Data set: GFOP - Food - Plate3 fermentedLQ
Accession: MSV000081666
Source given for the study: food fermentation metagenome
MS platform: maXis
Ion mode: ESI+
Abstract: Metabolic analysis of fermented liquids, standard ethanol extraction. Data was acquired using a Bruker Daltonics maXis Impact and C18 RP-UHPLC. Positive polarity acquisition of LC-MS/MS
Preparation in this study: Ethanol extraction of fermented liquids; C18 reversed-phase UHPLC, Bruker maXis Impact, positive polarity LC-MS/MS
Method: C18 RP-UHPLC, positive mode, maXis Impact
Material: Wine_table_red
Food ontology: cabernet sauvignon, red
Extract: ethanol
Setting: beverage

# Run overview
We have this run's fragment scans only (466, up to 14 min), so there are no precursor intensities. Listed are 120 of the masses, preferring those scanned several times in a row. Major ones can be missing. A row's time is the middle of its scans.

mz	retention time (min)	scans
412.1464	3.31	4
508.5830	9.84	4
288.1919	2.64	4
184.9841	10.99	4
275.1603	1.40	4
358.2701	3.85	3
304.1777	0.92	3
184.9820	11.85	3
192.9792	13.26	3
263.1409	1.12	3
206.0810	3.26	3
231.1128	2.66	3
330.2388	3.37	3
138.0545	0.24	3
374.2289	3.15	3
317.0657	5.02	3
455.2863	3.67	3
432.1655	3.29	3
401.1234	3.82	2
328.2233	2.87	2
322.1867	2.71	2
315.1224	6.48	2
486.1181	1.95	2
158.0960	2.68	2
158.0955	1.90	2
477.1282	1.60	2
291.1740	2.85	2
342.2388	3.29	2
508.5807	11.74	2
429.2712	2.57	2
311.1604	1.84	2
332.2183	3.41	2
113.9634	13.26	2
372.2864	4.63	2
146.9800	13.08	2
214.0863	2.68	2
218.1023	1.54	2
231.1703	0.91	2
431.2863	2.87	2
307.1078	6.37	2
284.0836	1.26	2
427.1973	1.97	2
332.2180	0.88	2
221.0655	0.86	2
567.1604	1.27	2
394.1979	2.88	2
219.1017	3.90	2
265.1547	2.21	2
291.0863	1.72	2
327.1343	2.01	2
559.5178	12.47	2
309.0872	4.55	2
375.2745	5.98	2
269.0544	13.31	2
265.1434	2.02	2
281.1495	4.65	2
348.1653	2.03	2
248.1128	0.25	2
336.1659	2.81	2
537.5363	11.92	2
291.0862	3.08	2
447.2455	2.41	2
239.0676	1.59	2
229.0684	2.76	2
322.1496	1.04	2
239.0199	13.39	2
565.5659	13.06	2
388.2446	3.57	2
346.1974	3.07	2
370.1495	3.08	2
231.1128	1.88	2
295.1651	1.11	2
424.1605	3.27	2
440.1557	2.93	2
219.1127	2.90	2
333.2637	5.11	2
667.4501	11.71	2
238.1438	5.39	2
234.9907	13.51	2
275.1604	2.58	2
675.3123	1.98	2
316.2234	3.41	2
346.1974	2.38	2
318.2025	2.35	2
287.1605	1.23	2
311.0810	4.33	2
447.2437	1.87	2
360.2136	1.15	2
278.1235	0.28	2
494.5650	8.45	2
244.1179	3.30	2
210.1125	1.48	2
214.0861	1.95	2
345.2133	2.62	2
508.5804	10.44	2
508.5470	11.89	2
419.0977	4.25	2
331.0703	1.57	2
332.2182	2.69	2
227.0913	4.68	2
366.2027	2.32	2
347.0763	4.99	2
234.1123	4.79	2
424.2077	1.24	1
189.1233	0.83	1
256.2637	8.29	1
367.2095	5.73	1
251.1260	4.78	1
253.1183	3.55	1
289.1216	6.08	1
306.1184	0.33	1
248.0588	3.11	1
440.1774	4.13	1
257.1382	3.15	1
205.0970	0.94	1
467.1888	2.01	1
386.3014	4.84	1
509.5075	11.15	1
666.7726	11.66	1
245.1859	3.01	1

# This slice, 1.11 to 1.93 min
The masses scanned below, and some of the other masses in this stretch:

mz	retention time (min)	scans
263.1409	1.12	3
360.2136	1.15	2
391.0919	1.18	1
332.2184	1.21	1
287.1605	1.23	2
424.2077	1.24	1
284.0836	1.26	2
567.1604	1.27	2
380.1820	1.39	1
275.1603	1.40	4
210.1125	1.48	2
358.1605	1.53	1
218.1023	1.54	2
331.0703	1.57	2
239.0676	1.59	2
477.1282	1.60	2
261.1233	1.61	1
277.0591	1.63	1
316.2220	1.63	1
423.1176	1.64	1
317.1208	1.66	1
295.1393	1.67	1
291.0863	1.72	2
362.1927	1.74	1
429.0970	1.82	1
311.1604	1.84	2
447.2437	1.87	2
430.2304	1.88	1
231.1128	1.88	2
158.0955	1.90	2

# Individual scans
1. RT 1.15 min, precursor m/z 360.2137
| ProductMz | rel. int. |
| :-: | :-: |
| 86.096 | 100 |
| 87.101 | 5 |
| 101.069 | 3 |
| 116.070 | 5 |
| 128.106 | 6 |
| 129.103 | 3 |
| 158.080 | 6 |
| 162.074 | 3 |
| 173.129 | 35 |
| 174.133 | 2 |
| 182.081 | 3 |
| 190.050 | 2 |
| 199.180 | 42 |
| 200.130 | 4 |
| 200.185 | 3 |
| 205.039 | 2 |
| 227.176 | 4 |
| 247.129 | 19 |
Likely formula C16H29N3O6 ([M+H]+, ion C16H30N3O6+). (p = 0.92).
Ranked candidates for C16H29N3O6 [M+H]+:
Ile-Ile-Asp, CCC(C)C(N)C(=O)NC(C(=O)NC(CC(=O)O)C(=O)O)C(C)CC 0.11
Ile-Leu-Asp, CCC(C)C(N)C(=O)NC(CC(C)C)C(=O)NC(CC(=O)O)C(=O)O 0.09
Leu-Ile-Asp, CCC(C)C(NC(=O)C(N)CC(C)C)C(=O)NC(CC(=O)O)C(=O)O 0.08
Leu-Leu-Asp, CC(C)CC(N)C(=O)NC(CC(C)C)C(=O)NC(CC(=O)O)C(=O)O 0.06
something else 0.66
Assigned peaks:
86.096 C5H12N+
116.070 C5H10NO2+
128.106 C7H14NO+
158.080 C7H12NO3+
173.129 C8H17N2O2+
199.180 C11H23N2O+
247.129 C10H19N2O5+

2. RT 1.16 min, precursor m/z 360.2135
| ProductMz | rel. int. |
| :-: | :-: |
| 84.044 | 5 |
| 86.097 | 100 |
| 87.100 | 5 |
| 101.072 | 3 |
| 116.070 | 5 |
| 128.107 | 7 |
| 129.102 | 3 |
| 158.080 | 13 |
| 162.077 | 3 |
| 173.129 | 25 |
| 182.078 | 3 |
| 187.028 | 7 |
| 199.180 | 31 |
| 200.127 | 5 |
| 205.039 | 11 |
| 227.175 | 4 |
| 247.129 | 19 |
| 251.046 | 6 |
Ion formula probably C16H30N3O6+. (p = 0.56).
Ranked candidates for C16H29N3O6 [M+H]+:
Ile-Ile-Asp, CCC(C)C(N)C(=O)NC(C(=O)NC(CC(=O)O)C(=O)O)C(C)CC 0.14
Leu-Leu-Asp, CC(C)CC(N)C(=O)NC(CC(C)C)C(=O)NC(CC(=O)O)C(=O)O 0.09
Leu-Asp-Leu, CC(C)CC(N)C(=O)NC(CC(=O)O)C(=O)NC(CC(C)C)C(=O)O 0.09
Leu-Ile-Asp, CCC(C)C(NC(=O)C(N)CC(C)C)C(=O)NC(CC(=O)O)C(=O)O 0.05
Leu-Asp-Ile, CCC(C)C(NC(=O)C(CC(=O)O)NC(=O)C(N)CC(C)C)C(=O)O 0.05
something else 0.58
Assigned peaks:
84.044 C4H6NO+
86.097 C5H12N+
116.070 C5H10NO2+
128.107 C7H14NO+
158.080 C7H12NO3+
173.129 C8H17N2O2+
199.180 C11H23N2O+
200.127 C10H18NO3+
247.129 C10H19N2O5+

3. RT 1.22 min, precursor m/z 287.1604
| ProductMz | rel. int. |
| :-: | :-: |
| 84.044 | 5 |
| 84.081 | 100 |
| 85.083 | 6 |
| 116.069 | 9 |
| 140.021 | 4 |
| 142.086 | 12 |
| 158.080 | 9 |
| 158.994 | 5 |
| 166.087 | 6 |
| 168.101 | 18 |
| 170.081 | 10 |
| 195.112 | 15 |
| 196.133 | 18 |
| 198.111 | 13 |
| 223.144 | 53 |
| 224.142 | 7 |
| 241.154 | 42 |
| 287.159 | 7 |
Ion formula probably C13H23N2O5+. (p = 0.76). Likely class: Carboxylic acids and derivatives.
Assigned peaks:
84.044 C4H6NO+
84.081 C5H10N+
142.086 C7H12NO2+
168.101 C9H14NO2+
170.081 C8H12NO3+
195.112 C10H15N2O2+ (C3H8O3 lost)
196.133 C11H18NO2+ (C2H5NO3 lost)
223.144 C12H19N2O2+ (CH2O2 + H2O lost)
241.154 C12H21N2O3+ (CH2O2 lost)
287.159 C13H23N2O5+ (precursor)

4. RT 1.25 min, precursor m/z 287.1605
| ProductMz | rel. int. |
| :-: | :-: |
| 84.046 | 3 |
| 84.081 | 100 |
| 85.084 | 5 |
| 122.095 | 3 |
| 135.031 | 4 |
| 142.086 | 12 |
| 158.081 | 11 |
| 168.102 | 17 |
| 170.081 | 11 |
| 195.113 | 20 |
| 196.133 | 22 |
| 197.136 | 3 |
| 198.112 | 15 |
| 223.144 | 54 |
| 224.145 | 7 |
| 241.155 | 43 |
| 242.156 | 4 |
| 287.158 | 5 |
Ion formula probably C13H23N2O5+. (p = 0.76). Likely class: Carboxylic acids and derivatives.
Assigned peaks:
84.081 C5H10N+
142.086 C7H12NO2+
158.081 C7H12NO3+
168.102 C9H14NO2+
170.081 C8H12NO3+
195.113 C10H15N2O2+ (C3H8O3 lost)
196.133 C11H18NO2+ (C2H5NO3 lost)
198.112 C10H16NO3+ (C3H7NO2 lost)
223.144 C12H19N2O2+ (CH2O2 + H2O lost)
241.155 C12H21N2O3+ (CH2O2 lost)
287.158 C13H23N2O5+ (precursor)

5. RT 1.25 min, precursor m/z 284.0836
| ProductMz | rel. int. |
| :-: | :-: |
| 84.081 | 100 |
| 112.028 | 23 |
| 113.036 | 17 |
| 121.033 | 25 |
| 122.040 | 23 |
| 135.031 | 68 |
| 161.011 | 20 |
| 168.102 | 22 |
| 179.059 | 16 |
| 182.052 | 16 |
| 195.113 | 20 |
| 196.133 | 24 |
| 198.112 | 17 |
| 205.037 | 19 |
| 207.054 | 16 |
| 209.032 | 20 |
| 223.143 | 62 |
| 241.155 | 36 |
Probably not a sample metabolite as such: calcium adduct ion, CaC8H22NO5S+. (p = 0.51)

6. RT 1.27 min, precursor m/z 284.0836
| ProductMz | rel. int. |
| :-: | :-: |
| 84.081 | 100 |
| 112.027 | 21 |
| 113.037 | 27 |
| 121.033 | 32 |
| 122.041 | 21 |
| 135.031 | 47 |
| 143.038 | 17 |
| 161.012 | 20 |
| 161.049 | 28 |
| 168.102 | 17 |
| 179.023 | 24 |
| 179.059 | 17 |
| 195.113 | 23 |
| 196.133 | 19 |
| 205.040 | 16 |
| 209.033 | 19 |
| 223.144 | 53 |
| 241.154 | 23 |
Probably not a sample metabolite as such: calcium adduct ion, CaC8H22NO5S+. (p = 0.51)

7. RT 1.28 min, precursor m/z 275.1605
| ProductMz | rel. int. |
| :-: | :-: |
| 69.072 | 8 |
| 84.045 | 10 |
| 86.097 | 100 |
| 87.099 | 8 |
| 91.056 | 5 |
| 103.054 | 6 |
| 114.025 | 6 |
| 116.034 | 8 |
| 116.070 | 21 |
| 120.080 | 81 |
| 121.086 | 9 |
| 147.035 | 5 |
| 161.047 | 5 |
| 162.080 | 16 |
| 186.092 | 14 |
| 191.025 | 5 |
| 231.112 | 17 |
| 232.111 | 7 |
Likely formula C12H22N2O5 ([M+H]+, ion C12H23N2O5+). (p = 0.86). Likely class: Carboxylic acids and derivatives.
Assigned peaks:
84.045 C4H6NO+
86.097 C5H12N+
103.054 C8H7+
116.034 C4H6NO3+
116.070 C5H10NO2+
120.080 C8H10N+
186.092 C12H12NO+

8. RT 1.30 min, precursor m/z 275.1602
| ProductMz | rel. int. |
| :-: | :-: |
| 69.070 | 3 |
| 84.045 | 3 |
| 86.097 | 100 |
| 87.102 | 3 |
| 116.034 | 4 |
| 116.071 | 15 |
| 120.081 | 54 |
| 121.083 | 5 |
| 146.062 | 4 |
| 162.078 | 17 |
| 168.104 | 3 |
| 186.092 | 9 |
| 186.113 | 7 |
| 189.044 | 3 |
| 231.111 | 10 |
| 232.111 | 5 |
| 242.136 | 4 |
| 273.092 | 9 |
Likely formula C12H22N2O5 ([M+H]+, ion C12H23N2O5+). (p = 0.86). Likely class: Carboxylic acids and derivatives.
Assigned peaks:
86.097 C5H12N+
120.081 C8H10N+
162.078 C9H10N2O+•
186.092 C12H12NO+
186.113 C9H16NO3+ (C3H7NO2 lost)

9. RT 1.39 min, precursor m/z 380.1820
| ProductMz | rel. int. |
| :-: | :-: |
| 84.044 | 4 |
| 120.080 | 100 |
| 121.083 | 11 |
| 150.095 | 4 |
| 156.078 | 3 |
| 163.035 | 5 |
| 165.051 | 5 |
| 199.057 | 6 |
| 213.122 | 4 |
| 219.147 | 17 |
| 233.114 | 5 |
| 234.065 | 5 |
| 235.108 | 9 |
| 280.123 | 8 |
Tentatively Asp-Val-Phe, CC(C)C(NC(=O)C(N)CC(=O)O)C(=O)NC(Cc1ccccc1)C(=O)O or a related isomer (C18H25N3O6, [M+H]+). (p = 0.52).
Assigned peaks:
84.044 C4H6NO+
120.080 C8H10N+
163.035 C4H7N2O5+
233.114 C9H17N2O5+
235.108 C12H15N2O3+

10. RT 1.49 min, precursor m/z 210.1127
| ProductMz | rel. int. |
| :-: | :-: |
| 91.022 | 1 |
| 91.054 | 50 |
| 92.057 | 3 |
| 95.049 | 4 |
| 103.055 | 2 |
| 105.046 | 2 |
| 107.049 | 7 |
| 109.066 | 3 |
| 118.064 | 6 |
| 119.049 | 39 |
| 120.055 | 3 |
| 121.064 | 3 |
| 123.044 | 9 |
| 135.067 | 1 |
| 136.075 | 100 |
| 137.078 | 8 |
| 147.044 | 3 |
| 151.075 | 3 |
[M+H]+ of C11H15NO3: Tyrosine ethyl ester, CCOC(=O)C(N)Cc1ccc(O)cc1. (p = 0.93). Likely class: Carboxylic acids and derivatives.
Ranked candidates for C11H15NO3 [M+H]+:
Tyrosine ethyl ester, CCOC(=O)C(N)Cc1ccc(O)cc1 0.93
something else 0.07
Assigned peaks:
91.054 C7H7+ benzyl/tropylium
107.049 C7H7O+ hydroxybenzyl
119.049 C8H7O+ (C3H9NO2 lost)
123.044 C7H7O2+ (C4H9NO lost)
136.075 C8H10NO+ tyrosine immonium

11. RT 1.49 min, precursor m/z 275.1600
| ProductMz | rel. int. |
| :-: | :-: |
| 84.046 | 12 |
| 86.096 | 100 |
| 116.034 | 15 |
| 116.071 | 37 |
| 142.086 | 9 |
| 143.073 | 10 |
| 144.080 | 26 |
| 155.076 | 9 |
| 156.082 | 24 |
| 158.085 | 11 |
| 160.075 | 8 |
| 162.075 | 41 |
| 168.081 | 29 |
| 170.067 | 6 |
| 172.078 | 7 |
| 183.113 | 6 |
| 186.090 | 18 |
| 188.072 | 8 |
Likely formula C12H22N2O5 ([M+H]+, ion C12H23N2O5+). (p = 0.75). Likely class: Carboxylic acids and derivatives.
Assigned peaks:
86.096 C5H12N+
116.034 C4H6NO3+
116.071 C5H10NO2+
142.086 C7H12NO2+
144.080 C10H10N+
160.075 C10H10NO+
162.075 C6H12NO4+
183.113 C9H15N2O2+ (C3H8O3 lost)

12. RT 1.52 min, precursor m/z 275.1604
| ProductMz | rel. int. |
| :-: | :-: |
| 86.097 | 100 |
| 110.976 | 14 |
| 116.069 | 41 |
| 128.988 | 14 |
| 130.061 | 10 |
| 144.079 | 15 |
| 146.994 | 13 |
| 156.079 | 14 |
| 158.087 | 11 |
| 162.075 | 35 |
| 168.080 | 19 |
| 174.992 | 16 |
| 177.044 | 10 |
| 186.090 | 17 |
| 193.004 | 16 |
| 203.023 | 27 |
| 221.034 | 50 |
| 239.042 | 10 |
Ion formula probably C12H23N2O5+.

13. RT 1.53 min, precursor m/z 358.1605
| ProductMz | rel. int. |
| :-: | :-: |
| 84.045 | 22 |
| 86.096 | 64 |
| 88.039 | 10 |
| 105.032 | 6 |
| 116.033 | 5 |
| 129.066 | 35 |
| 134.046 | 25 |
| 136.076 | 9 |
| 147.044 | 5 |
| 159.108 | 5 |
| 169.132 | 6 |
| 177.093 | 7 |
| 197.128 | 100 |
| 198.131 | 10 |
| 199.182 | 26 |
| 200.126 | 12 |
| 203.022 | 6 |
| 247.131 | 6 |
Likely formula C15H23N3O7 ([M+H]+, ion C15H24N3O7+). (p = 0.82).
Assigned peaks:
84.045 C4H6NO+
86.096 C5H12N+
88.039 C3H6NO2+
116.033 C4H6NO3+
129.066 C5H9N2O2+
136.076 C8H10NO+
147.044 C9H7O2+
197.128 C10H17N2O2+

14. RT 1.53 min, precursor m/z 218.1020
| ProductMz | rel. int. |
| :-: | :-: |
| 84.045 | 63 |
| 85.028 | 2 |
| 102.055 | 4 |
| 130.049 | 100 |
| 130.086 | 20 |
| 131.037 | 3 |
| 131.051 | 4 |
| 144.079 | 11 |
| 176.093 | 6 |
Likely formula C9H15NO5 ([M+H]+, ion C9H16NO5+). (p = 0.97). Likely class: Carboxylic acids and derivatives.
Ranked candidates for C9H15NO5 [M+H]+:
2-acetamido-5-ethoxy-5-oxopentanoic acid, CCOC(=O)CCC(NC(C)=O)C(=O)O 0.16
something else 0.84
Assigned peaks:
84.045 C4H6NO+
130.049 C5H8NO3+ (C4H8O2 lost)
130.086 C6H12NO2+ (C3H4O3 lost)

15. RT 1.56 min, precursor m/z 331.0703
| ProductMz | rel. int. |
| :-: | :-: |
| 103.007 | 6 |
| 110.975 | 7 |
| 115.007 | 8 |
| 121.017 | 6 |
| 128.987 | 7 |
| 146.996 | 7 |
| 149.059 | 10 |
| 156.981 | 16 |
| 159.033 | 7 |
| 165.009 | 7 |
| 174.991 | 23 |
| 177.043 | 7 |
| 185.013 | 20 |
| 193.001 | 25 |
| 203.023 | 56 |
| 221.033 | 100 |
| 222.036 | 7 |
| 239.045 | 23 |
Probably not a sample metabolite as such: calcium adduct ion, CaC12H19O8+. (p = 0.59)

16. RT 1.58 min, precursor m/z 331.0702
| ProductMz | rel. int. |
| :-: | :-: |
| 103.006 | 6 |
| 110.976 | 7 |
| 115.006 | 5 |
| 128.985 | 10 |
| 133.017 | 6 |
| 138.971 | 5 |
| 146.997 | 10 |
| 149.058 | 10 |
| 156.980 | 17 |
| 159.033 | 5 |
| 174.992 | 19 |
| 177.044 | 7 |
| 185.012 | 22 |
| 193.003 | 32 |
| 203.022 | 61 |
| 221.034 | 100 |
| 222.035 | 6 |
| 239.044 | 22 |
Probably not a sample metabolite as such: calcium adduct ion, CaC12H19O8+. (p = 0.59)

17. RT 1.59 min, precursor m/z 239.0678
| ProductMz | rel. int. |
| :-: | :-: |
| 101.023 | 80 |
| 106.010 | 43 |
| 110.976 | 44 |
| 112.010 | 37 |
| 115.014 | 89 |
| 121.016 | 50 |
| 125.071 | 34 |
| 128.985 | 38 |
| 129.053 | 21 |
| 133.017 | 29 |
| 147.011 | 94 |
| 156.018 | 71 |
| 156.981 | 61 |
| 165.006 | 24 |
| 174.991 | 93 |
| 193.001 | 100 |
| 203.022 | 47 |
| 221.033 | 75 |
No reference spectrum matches. No formula scored well. Low-mass fragments fit 125.071 C6H9N2O+, 101.023 C4H5O3+.

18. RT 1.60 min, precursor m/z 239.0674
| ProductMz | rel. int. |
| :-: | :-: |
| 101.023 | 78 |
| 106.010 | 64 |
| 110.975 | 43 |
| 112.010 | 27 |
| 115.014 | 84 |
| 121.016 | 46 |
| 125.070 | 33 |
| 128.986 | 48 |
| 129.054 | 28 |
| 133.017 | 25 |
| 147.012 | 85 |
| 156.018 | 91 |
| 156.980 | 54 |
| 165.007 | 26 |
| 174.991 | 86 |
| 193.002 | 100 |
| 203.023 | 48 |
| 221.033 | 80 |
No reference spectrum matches. No formula scored well. Low-mass fragments fit 125.070 C6H9N2O+, 101.023 C4H5O3+.

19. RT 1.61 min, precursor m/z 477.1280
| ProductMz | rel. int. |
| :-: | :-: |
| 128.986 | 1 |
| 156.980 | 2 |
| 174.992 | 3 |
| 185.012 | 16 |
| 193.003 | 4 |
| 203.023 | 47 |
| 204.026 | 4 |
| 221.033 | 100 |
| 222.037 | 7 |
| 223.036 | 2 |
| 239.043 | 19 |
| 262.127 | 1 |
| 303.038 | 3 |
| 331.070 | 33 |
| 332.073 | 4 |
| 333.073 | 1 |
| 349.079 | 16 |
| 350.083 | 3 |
Likely metal adduct ion. A better scan would help confirm this. (p = 0.71)

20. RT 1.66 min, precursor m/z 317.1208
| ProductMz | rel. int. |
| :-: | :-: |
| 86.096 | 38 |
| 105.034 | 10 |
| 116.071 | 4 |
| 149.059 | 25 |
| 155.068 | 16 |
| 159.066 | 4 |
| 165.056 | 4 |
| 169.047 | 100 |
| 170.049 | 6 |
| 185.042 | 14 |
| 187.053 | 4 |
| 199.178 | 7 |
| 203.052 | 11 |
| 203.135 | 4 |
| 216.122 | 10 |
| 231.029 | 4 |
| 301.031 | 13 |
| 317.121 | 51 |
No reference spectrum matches. No formula scored well. Neutral losses: C6H10O5 to 155.068. Low-mass fragments fit 86.096 C5H12N+. Often a marker: 86.096 (leucine or isoleucine immonium); isomers are possible.

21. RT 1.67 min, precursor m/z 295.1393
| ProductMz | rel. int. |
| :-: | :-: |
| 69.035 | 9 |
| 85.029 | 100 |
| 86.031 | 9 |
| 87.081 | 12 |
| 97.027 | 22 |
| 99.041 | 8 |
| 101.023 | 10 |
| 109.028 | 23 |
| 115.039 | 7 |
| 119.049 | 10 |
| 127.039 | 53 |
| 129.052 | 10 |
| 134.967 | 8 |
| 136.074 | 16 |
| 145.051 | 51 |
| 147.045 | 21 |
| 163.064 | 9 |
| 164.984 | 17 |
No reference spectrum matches. No formula scored well. Low-mass fragments fit 145.051 C7H5N4+, 115.039 C5H7O3+, 101.023 C4H5O3+, 87.081 C5H11O+, 85.029 C4H5O2+.

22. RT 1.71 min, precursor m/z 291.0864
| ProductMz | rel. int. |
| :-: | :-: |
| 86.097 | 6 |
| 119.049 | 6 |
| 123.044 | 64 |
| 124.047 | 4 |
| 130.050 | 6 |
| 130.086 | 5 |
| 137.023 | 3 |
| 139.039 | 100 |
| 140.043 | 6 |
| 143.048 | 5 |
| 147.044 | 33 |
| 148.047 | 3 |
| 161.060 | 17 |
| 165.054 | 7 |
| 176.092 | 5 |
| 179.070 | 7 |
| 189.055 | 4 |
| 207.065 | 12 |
[M+H]+, C15H14O6, Oc1cc(O)c2c(c1)OC(c1ccc(O)c(O)c1)C(O)C2, epicatechin [level 2] The isomer 3`,4,4`,5,7-Pentahydroxyflavan (Oc1cc(O)c2c(c1)OC(c1ccc(O)c(O)c1)CC2O) fits about as well. (Flavonoids).
Assigned peaks:
119.049 C8H7O+
123.044 C7H7O2+
137.023 C7H5O3+
139.039 C7H7O3+
147.044 C9H7O2+
161.060 C10H9O2+
165.054 C9H9O3+
179.070 C10H11O3+
189.055 C11H9O3+
207.065 C11H11O4+ (C4H4O2 lost)

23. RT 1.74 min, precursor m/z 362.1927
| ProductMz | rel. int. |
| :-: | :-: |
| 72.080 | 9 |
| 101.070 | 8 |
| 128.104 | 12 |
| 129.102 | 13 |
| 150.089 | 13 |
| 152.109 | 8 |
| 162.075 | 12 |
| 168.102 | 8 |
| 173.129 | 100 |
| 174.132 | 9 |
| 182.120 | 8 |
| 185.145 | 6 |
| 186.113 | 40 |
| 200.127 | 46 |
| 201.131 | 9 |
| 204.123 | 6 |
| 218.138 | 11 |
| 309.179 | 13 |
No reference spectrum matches. No formula scored well. Low-mass fragments fit 168.102 C9H14NO2+, 129.102 C6H13N2O+, 72.080 C4H10N+.

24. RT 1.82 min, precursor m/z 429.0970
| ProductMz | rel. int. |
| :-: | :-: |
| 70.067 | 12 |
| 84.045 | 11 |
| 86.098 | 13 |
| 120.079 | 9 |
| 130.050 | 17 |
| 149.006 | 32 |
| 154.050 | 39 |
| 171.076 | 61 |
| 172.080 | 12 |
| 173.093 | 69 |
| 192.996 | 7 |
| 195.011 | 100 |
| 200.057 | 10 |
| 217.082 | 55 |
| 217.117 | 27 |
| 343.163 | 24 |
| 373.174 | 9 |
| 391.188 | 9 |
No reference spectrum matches. No formula scored well. Low-mass fragments fit 171.076 C7H11N2O3+, 154.050 C7H8NO3+.

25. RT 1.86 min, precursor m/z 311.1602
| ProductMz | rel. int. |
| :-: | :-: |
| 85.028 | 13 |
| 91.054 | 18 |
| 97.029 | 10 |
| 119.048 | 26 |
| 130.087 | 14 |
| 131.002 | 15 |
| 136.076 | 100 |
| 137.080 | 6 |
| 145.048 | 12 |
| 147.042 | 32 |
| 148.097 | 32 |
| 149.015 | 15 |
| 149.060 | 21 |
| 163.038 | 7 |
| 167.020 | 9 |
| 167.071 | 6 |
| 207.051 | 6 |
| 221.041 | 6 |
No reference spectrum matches. No formula scored well. Low-mass fragments fit 167.071 C9H11O3+, 148.097 C6H14NO3+, 136.076 C8H10NO+, 97.029 C5H5O2+, 91.054 C7H7+, 85.028 C4H5O2+. Often a marker: 136.076 (tyrosine immonium), 91.054 (benzyl or tropylium); isomers are possible.

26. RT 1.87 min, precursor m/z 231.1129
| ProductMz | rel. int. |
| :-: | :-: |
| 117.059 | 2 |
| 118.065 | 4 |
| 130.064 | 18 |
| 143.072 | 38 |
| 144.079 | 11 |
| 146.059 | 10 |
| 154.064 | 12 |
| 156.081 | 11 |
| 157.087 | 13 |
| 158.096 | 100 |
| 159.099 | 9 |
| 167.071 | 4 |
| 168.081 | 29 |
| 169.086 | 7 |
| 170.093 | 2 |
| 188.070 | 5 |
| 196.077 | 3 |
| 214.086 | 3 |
[M+H]+, C13H14N2O2, OC(=O)C1Cc2c([nH]c3ccccc23)C(C)N1, Tetrahydroharman-3-carboxylic acid [level 2] Isomers are not excluded. Class: Harmala alkaloids.
Assigned peaks:
118.065 C8H8N+
130.064 C9H8N+ indolylmethyl (quinolinium)
143.072 C10H9N+•
146.059 C9H8NO+ (C4H7NO lost)
154.064 C11H8N+ (C2H7NO2 lost)
156.081 C11H10N+ (C2H5NO2 lost)
158.096 C11H12N+ (C2H3NO2 lost)
168.081 C12H10N+ (CH5NO2 lost)
188.070 C11H10NO2+ (C2H5N lost)
214.086 C13H12NO2+ (NH3 lost)

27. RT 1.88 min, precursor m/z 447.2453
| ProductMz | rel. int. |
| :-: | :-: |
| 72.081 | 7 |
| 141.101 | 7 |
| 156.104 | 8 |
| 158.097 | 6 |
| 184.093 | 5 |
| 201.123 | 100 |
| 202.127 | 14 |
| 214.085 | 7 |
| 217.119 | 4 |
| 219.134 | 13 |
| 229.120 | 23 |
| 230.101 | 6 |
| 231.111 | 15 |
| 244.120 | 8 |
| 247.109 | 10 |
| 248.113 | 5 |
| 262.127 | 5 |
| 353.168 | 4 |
Likely formula C19H34N4O8 ([M+H]+, ion C19H35N4O8+). (p = 0.89).
Ranked candidates for C19H34N4O8 [M+H]+:
Asp-Leu-Leu-Ser, CC(C)CC(NC(=O)C(N)CC(=O)O)C(=O)NC(CC(C)C)C(=O)NC(CO)C(=O)O 0.14
something else 0.86
Assigned peaks:
72.081 C4H10N+
141.101 C7H13N2O+
158.097 C11H12N+
184.093 C4H14N3O5+
201.123 C9H17N2O3+
219.134 C9H19N2O4+
229.120 C13H15N3O+•
230.101 C10H16NO5+
248.113 C10H18NO6+
262.127 C11H20NO6+

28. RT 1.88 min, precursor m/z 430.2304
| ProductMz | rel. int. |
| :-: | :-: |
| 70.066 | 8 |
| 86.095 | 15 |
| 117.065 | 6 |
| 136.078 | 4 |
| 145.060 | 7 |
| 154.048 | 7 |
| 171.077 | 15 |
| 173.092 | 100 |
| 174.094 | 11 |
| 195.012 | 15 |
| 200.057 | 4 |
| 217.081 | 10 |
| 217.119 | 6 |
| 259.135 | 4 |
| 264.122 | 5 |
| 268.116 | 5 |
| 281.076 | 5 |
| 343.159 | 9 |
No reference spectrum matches. No formula scored well. Low-mass fragments fit 173.092 C7H13N2O3+, 117.065 C4H9N2O2+.

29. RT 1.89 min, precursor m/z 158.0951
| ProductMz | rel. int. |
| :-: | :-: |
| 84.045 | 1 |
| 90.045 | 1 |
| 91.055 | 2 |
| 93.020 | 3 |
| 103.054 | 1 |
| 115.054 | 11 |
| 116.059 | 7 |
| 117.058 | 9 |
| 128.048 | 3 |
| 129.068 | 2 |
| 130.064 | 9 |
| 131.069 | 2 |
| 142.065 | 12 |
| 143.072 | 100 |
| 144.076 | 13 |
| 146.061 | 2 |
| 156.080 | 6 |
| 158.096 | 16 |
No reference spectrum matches. No formula scored well. Low-mass fragments fit 156.080 C11H10N+, 142.065 C10H8N+, 115.054 C9H7+.

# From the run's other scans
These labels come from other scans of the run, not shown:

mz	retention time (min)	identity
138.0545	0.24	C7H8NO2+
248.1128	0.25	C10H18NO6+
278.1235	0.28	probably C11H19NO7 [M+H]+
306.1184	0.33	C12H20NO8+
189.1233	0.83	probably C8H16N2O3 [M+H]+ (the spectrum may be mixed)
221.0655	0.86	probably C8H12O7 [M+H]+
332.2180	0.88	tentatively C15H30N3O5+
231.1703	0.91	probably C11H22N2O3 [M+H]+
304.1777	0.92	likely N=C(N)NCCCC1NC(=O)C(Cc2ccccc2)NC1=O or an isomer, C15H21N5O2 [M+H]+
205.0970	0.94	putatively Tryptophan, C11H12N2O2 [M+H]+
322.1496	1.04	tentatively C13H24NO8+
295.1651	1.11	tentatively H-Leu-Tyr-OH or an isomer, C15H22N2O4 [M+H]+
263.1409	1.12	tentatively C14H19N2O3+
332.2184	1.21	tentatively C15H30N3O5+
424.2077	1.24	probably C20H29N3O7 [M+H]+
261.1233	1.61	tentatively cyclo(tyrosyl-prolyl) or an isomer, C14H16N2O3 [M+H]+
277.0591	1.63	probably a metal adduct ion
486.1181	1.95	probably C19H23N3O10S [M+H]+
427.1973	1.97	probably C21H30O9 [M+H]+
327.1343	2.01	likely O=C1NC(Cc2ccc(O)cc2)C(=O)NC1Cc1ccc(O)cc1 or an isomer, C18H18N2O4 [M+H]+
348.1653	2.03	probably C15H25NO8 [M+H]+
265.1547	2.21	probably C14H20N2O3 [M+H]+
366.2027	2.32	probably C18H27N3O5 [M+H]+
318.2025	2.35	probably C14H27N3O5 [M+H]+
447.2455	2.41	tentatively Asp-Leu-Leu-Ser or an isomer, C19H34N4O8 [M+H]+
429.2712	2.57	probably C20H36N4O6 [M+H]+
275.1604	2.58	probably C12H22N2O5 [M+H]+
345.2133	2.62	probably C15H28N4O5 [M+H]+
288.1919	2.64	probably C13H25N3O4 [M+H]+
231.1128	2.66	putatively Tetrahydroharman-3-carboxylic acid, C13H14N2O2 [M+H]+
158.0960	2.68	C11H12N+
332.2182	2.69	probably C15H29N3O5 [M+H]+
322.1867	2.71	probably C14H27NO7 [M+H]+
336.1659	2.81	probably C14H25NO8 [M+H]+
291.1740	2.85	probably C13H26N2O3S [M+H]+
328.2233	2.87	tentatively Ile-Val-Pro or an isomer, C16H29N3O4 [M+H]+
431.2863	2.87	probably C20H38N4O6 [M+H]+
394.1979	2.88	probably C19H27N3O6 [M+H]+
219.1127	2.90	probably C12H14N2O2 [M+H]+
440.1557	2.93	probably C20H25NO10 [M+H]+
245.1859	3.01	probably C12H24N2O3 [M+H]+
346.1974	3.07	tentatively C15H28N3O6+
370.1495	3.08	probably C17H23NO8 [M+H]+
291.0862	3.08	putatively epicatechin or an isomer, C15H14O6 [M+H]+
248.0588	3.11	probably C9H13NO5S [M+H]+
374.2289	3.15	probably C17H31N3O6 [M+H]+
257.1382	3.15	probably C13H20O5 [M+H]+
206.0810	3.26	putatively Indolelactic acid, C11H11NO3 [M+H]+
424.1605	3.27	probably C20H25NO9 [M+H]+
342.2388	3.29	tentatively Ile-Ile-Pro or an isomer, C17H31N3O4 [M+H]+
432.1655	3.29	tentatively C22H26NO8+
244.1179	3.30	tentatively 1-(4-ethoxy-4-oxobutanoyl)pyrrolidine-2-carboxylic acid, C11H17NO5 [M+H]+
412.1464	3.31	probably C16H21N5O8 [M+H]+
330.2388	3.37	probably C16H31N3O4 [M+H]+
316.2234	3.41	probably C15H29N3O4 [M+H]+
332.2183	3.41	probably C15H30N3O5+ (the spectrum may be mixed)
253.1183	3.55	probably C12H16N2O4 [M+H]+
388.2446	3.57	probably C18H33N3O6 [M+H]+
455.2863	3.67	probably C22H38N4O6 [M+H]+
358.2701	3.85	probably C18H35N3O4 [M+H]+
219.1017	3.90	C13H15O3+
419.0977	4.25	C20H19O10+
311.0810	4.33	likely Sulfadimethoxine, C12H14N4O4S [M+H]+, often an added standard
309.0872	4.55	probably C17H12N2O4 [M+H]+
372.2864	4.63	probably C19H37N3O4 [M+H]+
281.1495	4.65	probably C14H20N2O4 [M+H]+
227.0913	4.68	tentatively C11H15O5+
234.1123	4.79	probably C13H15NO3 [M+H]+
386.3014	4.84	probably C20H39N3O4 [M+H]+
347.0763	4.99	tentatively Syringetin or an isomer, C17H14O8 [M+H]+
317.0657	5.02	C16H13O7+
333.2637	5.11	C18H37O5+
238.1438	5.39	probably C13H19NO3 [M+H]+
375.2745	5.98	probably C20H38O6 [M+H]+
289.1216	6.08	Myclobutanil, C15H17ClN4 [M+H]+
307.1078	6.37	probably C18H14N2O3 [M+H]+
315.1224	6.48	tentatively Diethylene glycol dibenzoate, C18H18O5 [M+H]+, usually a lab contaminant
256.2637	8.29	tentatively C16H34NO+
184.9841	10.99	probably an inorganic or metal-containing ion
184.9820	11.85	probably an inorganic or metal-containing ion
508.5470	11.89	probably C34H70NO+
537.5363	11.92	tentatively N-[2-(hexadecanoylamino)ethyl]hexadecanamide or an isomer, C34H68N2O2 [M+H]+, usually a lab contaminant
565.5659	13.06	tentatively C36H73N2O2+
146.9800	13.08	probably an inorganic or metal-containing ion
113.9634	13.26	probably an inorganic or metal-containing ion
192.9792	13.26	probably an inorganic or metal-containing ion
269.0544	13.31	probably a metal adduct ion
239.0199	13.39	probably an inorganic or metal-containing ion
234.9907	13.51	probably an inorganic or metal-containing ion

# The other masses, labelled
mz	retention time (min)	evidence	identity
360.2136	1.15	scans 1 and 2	probably C16H29N3O6 [M+H]+
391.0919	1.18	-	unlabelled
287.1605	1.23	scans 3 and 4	tentatively C13H23N2O5+
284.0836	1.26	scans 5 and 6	probably a calcium adduct ion
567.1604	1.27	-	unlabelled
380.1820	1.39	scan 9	tentatively Asp-Val-Phe or an isomer, C18H25N3O6 [M+H]+
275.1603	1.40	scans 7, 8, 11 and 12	probably C12H22N2O5 [M+H]+
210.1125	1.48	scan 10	Tyrosine ethyl ester, C11H15NO3 [M+H]+
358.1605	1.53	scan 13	probably C15H23N3O7 [M+H]+
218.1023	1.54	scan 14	probably C9H15NO5 [M+H]+
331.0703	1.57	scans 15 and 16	probably a calcium adduct ion
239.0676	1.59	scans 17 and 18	unlabelled
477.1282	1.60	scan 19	probably a metal adduct ion
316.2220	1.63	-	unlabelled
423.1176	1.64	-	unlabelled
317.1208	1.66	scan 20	unlabelled
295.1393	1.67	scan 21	unlabelled
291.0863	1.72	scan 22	putatively epicatechin or an isomer, C15H14O6 [M+H]+
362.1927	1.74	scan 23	unlabelled
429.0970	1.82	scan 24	unlabelled
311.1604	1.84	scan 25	unlabelled
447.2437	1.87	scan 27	probably C19H34N4O8 [M+H]+
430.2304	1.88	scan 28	unlabelled
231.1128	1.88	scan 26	putatively Tetrahydroharman-3-carboxylic acid, C13H14N2O2 [M+H]+
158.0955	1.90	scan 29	unlabelled
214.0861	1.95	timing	probably [M+H-NH3]+ of the molecule that gives 231.1128 (putatively Tetrahydroharman-3-carboxylic acid)
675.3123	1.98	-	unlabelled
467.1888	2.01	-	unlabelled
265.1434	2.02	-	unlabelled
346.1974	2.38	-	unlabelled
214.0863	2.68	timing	probably [M+H-NH3]+ of the molecule that gives 231.1128 (putatively Tetrahydroharman-3-carboxylic acid)
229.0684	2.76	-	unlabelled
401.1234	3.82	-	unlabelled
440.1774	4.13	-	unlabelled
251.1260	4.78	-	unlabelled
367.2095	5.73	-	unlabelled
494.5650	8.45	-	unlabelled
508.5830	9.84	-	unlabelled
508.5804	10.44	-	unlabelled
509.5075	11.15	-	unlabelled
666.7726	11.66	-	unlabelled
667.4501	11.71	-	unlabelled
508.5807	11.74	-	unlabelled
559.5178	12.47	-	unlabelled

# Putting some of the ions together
- At 1.88 min, 2 masses probably come from one molecule, putatively Tetrahydroharman-3-carboxylic acid (C13H14N2O2): 231.1128 [M+H]+ and 214.0861 [M+H-NH3]+.
- At 2.66 min, 2 masses probably come from one molecule, putatively Tetrahydroharman-3-carboxylic acid (C13H14N2O2): 231.1128 [M+H]+ and 214.0863 [M+H-NH3]+.